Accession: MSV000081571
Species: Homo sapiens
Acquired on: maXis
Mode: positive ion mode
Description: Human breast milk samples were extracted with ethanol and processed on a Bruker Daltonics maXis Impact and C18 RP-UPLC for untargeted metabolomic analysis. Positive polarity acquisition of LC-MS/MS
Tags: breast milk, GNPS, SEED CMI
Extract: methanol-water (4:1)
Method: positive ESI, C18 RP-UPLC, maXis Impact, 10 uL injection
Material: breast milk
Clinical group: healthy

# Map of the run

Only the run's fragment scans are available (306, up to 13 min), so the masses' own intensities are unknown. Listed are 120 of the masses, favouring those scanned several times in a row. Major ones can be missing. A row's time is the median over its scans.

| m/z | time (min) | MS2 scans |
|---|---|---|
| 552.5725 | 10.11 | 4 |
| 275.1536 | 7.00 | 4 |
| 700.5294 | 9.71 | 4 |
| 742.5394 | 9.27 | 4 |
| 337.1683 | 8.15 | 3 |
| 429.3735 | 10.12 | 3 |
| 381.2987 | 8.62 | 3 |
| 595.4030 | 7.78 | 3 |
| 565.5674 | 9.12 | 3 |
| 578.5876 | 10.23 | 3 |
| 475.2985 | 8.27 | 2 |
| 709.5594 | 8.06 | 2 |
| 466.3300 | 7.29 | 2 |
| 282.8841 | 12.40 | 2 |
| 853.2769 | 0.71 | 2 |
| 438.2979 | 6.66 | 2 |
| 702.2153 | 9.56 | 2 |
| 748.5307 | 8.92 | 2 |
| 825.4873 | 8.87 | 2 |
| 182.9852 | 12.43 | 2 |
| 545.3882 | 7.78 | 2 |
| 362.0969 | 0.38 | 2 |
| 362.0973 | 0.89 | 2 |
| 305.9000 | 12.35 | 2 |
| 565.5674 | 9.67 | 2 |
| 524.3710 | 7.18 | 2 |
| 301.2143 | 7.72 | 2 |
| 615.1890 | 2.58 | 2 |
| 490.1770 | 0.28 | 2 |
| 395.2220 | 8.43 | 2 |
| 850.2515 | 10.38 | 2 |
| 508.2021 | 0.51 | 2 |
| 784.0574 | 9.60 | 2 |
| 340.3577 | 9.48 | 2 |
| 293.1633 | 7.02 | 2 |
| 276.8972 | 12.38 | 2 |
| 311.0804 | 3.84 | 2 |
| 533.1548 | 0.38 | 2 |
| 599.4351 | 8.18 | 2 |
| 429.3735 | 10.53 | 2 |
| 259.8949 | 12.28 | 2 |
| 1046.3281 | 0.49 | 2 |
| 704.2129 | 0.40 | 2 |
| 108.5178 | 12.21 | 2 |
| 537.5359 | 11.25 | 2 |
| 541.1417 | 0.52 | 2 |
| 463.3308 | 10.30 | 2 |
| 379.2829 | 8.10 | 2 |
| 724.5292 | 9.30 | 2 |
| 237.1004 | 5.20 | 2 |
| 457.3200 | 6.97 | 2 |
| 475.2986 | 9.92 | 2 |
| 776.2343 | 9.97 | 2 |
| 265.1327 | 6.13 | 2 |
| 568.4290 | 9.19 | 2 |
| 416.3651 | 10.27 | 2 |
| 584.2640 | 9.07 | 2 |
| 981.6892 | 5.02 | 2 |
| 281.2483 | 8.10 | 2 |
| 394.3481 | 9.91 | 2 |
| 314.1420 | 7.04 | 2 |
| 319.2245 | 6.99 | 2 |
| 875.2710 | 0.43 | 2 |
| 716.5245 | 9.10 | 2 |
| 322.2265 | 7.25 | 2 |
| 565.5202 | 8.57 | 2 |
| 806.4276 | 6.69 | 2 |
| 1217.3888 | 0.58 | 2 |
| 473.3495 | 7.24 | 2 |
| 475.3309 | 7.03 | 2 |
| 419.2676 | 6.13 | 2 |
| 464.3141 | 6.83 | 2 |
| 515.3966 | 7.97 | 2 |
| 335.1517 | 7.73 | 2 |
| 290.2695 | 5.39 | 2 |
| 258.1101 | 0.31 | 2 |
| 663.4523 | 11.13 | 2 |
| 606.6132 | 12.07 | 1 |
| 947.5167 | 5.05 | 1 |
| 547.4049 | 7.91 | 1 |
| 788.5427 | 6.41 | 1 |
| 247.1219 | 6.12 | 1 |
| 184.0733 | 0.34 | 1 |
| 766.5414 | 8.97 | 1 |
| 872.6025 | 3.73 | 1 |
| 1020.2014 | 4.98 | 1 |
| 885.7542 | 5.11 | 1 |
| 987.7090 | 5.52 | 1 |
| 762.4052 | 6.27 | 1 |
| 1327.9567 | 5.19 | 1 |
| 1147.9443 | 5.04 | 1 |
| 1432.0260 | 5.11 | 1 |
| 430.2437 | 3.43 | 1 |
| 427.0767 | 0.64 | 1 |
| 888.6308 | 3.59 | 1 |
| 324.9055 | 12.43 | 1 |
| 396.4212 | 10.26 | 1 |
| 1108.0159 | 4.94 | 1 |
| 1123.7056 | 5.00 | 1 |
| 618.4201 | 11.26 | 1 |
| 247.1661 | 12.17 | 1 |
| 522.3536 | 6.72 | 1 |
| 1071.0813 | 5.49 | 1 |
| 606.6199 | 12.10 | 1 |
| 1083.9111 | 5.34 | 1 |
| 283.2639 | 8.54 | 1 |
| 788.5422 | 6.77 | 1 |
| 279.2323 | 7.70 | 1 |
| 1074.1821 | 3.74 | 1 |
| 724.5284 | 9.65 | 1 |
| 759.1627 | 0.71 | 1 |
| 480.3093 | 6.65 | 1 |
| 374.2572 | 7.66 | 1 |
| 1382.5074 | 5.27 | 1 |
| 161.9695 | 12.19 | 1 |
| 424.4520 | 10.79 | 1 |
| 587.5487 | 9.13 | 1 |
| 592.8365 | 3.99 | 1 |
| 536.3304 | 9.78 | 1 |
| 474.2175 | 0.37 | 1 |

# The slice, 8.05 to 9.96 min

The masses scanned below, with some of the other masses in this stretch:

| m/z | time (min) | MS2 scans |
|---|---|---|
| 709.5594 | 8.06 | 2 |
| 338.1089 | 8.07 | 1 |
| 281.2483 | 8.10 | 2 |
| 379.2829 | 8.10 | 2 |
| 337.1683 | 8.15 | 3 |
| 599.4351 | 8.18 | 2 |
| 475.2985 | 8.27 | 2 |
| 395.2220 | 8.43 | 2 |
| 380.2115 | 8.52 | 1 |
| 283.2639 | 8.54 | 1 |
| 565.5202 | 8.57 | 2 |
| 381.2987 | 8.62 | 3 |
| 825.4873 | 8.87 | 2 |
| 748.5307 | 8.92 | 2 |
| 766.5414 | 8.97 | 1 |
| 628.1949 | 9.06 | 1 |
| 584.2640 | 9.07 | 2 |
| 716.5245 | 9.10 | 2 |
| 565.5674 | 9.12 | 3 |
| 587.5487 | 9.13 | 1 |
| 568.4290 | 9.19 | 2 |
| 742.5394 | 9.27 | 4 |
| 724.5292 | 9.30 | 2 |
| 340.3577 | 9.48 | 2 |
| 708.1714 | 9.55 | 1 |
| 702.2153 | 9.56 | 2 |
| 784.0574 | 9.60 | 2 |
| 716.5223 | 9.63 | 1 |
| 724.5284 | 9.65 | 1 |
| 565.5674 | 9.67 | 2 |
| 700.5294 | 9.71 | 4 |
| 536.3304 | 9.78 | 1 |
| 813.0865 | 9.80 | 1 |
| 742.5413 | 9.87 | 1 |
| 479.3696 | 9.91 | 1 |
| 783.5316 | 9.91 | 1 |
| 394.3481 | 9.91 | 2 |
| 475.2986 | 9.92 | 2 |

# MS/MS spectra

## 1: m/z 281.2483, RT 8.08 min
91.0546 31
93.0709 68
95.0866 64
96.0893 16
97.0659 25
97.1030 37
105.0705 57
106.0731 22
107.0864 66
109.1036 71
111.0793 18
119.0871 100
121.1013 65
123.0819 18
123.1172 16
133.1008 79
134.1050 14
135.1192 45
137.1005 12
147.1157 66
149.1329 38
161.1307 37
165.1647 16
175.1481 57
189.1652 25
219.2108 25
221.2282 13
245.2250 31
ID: The ion is C18H33O2+. This scan alone may not settle the call.

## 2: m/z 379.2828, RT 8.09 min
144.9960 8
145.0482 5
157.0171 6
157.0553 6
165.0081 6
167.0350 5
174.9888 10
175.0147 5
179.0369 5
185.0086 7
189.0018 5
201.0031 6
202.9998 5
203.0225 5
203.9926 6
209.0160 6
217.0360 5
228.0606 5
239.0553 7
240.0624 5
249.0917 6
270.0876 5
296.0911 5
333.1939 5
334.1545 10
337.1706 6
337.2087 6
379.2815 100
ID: Best ion formula, uncertain: C21H40NaO4+. This ion alone may not settle the call.

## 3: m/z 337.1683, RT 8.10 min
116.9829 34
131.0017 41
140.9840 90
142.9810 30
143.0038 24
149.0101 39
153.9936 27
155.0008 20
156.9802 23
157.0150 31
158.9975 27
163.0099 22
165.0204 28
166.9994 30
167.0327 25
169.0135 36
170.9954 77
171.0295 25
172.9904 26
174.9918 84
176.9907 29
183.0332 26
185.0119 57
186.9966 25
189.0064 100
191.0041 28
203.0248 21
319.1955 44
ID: Likely metal adduct ion.

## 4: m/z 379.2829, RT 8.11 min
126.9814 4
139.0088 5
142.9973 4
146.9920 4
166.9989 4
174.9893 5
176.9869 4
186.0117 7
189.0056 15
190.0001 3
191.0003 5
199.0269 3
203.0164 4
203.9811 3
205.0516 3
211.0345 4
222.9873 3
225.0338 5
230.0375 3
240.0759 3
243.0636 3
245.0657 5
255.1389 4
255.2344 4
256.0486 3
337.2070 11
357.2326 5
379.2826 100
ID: Best ion formula, uncertain: C21H40NaO4+. This ion alone may not settle the call.

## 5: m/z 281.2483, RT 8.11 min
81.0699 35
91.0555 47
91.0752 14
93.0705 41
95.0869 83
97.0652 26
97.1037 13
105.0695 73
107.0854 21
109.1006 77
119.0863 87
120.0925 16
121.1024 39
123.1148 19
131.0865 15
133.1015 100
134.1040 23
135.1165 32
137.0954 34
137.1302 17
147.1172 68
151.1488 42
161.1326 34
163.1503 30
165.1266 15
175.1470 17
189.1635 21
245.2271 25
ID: The ion is C18H33O2+. This scan alone may not settle the call.
Annotated peaks:
81.0699: C6H9+
91.0752: C4H11O2+
93.0705: C7H9+
97.0652: C6H9O+
105.0695: C8H9+
107.0854: C8H11+
109.1006: C8H13+
119.0863: C9H11+
131.0865: C10H11+
133.1015: C10H13+
135.1165: C10H15+
137.0954: C9H13O+
147.1172: C11H15+
151.1488: C11H19+
165.1266: C11H17O+
245.2271: C18H29+

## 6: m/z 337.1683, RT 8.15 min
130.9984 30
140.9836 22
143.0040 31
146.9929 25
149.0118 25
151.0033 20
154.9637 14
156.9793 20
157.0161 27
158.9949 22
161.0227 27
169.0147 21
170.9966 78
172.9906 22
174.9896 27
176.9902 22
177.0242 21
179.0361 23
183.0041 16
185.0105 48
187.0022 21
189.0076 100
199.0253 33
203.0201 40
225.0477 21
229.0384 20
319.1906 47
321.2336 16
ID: Likely metal adduct ion. This scan alone may not settle the call.

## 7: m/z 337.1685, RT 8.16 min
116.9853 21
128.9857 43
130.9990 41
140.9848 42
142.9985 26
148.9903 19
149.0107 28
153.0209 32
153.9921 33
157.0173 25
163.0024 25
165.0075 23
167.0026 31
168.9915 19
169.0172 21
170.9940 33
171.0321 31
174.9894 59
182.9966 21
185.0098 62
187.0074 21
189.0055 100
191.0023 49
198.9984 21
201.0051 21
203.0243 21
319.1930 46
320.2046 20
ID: Likely metal adduct ion. This scan alone may not settle the call.

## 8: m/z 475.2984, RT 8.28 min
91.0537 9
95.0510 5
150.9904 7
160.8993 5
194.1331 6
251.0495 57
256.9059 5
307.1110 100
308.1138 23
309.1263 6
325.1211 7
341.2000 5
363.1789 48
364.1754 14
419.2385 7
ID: The ion is C28H44O4P+. This scan alone may not settle the call.

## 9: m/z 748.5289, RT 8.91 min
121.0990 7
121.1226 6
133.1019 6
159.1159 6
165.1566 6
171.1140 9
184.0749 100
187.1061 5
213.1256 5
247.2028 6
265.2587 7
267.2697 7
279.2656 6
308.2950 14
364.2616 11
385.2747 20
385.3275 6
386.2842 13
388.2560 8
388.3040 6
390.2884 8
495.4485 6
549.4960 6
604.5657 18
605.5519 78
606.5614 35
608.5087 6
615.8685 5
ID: Best ion formula, uncertain: C43H75NO7P+.
Annotated peaks:
133.1019: C10H13+
213.1256: C8H22O4P+
267.2697: C18H35O+
308.2950: C20H38NO+
364.2616: C18H39NO4P+
385.2747: C25H37O3+
605.5519: C39H73O4+
606.5614: C42H72NO+

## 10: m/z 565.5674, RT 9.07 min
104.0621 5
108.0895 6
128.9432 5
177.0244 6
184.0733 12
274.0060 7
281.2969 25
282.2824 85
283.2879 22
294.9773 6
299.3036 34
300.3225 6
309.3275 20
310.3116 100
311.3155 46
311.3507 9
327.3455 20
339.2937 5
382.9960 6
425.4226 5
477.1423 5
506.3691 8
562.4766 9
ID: Best ion formula, uncertain: C36H73N2O2+.

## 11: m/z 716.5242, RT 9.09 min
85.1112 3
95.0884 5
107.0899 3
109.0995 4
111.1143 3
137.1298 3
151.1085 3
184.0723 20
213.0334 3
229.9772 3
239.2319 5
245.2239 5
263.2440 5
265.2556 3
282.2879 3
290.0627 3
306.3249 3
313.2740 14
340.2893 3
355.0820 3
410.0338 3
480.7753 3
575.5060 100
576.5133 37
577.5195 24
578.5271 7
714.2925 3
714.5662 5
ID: The ion is C39H75NO8P+. This scan alone may not settle the call.
Annotated peaks:
313.2740: C19H37O3+
575.5060: C37H67O4+
576.5133: C33H71NO4P+
577.5195: C37H69O4+

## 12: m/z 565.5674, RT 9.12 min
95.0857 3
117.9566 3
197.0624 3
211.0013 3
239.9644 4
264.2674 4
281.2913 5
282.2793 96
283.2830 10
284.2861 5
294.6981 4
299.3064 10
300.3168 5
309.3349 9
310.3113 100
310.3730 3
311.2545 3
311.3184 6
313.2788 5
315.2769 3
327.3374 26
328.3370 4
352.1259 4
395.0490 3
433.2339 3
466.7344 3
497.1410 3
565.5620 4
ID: [M+H]+ of C36H72N2O2; probably N-[2-(hexadecanoylamino)ethyl]octadecanamide, CCCCCCCCCCCCCCCCCC(=O)NCCNC(=O)CCCCCCCCCCCCCCC or a near isomer. This scan alone may not settle the call.
Annotated peaks:
282.2793: C18H36NO+
299.3064: C18H39N2O+
310.3113: C20H40NO+
327.3374: C20H43N2O+
565.5620: C36H73N2O2+ precursor

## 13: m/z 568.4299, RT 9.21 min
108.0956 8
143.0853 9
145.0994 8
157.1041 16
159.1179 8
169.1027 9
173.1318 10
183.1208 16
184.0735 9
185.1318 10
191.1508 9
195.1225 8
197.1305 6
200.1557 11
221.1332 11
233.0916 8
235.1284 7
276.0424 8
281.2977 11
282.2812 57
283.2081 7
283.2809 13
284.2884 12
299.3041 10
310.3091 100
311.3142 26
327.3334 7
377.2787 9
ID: Low-mass fragments fit 173.1318 C13H17+, 159.1179 C12H15+, 143.0853 C11H11+.

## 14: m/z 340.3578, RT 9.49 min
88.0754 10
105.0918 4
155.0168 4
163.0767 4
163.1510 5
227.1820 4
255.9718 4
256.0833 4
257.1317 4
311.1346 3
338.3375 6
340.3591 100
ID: Best ion formula, uncertain: C22H46NO+. This scan alone may not settle the call.

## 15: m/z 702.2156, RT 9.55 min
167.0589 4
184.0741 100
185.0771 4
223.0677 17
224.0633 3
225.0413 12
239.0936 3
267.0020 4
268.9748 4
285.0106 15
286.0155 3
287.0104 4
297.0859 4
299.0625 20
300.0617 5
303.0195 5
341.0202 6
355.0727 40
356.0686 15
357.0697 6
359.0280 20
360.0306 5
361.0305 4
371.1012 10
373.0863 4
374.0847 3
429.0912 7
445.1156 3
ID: Likely siloxane background ion.

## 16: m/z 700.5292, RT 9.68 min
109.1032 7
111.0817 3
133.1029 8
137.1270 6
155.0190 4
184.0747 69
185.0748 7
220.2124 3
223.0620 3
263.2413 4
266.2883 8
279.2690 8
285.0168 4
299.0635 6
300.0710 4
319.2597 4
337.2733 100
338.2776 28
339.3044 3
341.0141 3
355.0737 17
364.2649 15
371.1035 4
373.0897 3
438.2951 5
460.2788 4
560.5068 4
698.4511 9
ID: The ion is C39H75NO7P+. Likely class: Glycerophospholipids. This scan alone may not settle the call.
Annotated peaks:
279.2690: C19H35O+
337.2733: C21H37O3+
364.2649: C25H34NO+

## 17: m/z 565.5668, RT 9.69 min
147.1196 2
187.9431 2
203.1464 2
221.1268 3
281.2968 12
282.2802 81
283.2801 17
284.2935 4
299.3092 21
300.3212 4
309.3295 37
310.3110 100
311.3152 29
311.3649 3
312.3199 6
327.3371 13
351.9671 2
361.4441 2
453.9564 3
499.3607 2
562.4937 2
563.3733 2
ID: [M+H]+ of C36H72N2O2; probably N-[2-(hexadecanoylamino)ethyl]octadecanamide, CCCCCCCCCCCCCCCCCC(=O)NCCNC(=O)CCCCCCCCCCCCCCC or a near isomer. Likely class: Fatty Acyls. This scan alone may not settle the call.
Annotated peaks:
281.2968: C18H37N2+
282.2802: C18H36NO+
310.3110: C20H40NO+
327.3371: C20H43N2O+

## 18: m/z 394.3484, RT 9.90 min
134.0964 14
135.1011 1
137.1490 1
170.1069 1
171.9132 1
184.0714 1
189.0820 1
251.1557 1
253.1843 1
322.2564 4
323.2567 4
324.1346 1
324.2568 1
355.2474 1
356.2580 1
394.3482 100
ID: [M+H]+ of C28H43N; best candidate, uncertain: DODPA, CC(C)(C)CC(C)(C)c1ccc(Nc2ccc(C(C)(C)CC(C)(C)C)cc2)cc1. This scan alone may not settle the call.
Ranked candidates for C28H43N [M+H]+:
0.65 DODPA, CC(C)(C)CC(C)(C)c1ccc(Nc2ccc(C(C)(C)CC(C)(C)C)cc2)cc1
0.04 CCC(C)CC(C)(C)c1ccc(Nc2ccc(C(C)(C)CC(C)(C)C)cc2)cc1
0.31 something else
Annotated peaks:
134.0964: C9H12N+
394.3482: C28H44N+ precursor

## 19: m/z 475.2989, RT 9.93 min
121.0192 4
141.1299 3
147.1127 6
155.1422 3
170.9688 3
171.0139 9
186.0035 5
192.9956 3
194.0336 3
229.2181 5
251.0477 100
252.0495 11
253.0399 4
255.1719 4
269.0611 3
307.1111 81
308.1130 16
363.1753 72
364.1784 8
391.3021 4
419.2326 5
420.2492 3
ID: [M+H]+ of C28H43O4P; best candidate, uncertain: bis(2,4-ditert-butylphenyl) hydrogen phosphate, CC(C)(C)c1ccc(OP(=O)(O)Oc2ccc(C(C)(C)C)cc2C(C)(C)C)c(C(C)(C)C)c1. Likely class: Organic phosphoric acids and derivatives. This scan alone may not settle the call.
Ranked candidates for C28H43O4P [M+H]+:
0.53 bis(2,4-ditert-butylphenyl) hydrogen phosphate, CC(C)(C)c1ccc(OP(=O)(O)Oc2ccc(C(C)(C)C)cc2C(C)(C)C)c(C(C)(C)C)c1
0.47 something else
Annotated peaks:
251.0477: C12H12O4P+
307.1111: C16H20O4P+

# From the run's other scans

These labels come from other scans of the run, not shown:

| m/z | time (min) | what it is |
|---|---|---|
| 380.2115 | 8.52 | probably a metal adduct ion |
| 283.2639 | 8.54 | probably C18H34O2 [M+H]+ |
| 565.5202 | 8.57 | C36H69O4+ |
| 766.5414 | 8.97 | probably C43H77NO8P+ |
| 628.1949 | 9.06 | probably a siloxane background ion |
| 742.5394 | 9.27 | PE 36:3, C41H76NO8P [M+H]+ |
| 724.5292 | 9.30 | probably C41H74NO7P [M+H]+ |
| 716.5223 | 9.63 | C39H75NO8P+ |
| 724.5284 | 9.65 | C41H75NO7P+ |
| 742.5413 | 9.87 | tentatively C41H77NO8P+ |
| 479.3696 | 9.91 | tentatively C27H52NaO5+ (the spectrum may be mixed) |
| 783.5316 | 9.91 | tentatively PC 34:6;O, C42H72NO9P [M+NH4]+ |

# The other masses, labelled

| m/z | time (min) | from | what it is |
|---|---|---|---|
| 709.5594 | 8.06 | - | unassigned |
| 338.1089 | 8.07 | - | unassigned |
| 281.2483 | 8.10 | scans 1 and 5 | probably C18H33O2+ |
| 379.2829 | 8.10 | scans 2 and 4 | tentatively C21H40NaO4+ |
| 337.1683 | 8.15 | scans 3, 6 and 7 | probably a metal adduct ion |
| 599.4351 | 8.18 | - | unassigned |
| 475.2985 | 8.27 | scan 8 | probably C28H44O4P+ |
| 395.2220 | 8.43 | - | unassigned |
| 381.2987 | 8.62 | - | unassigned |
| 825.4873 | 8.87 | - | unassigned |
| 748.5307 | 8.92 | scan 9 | tentatively C43H75NO7P+ |
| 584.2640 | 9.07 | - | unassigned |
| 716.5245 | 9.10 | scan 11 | probably C39H75NO8P+ |
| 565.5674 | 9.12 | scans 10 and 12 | likely N-[2-(hexadecanoylamino)ethyl]octadecanamide or an isomer, C36H72N2O2 [M+H]+, usually a lab contaminant |
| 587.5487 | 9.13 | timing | probably [M+Na]+ of the molecule that gives 565.5674 (likely N-[2-(hexadecanoylamino)ethyl]octadecanamide or an isomer), usually a lab contaminant |
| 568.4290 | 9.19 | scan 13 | unassigned |
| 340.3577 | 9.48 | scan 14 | tentatively C22H46NO+ |
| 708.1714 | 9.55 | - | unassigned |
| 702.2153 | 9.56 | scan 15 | probably a siloxane background ion |
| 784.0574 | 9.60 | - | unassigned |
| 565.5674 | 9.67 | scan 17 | likely N-[2-(hexadecanoylamino)ethyl]octadecanamide or an isomer, C36H72N2O2 [M+H]+, usually a lab contaminant |
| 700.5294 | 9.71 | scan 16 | probably C39H75NO7P+ |
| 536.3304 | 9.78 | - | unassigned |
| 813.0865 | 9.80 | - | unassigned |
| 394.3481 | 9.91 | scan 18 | tentatively DODPA, C28H43N [M+H]+, usually a lab contaminant |
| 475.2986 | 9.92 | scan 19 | tentatively bis(2,4-ditert-butylphenyl) hydrogen phosphate, C28H43O4P [M+H]+, usually a lab contaminant |

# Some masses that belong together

- At 9.12 min, 2 masses probably come from one molecule, likely N-[2-(hexadecanoylamino)ethyl]octadecanamide or an isomer (C36H72N2O2), usually a lab contaminant: 565.5674 [M+H]+ and 587.5487 [M+Na]+.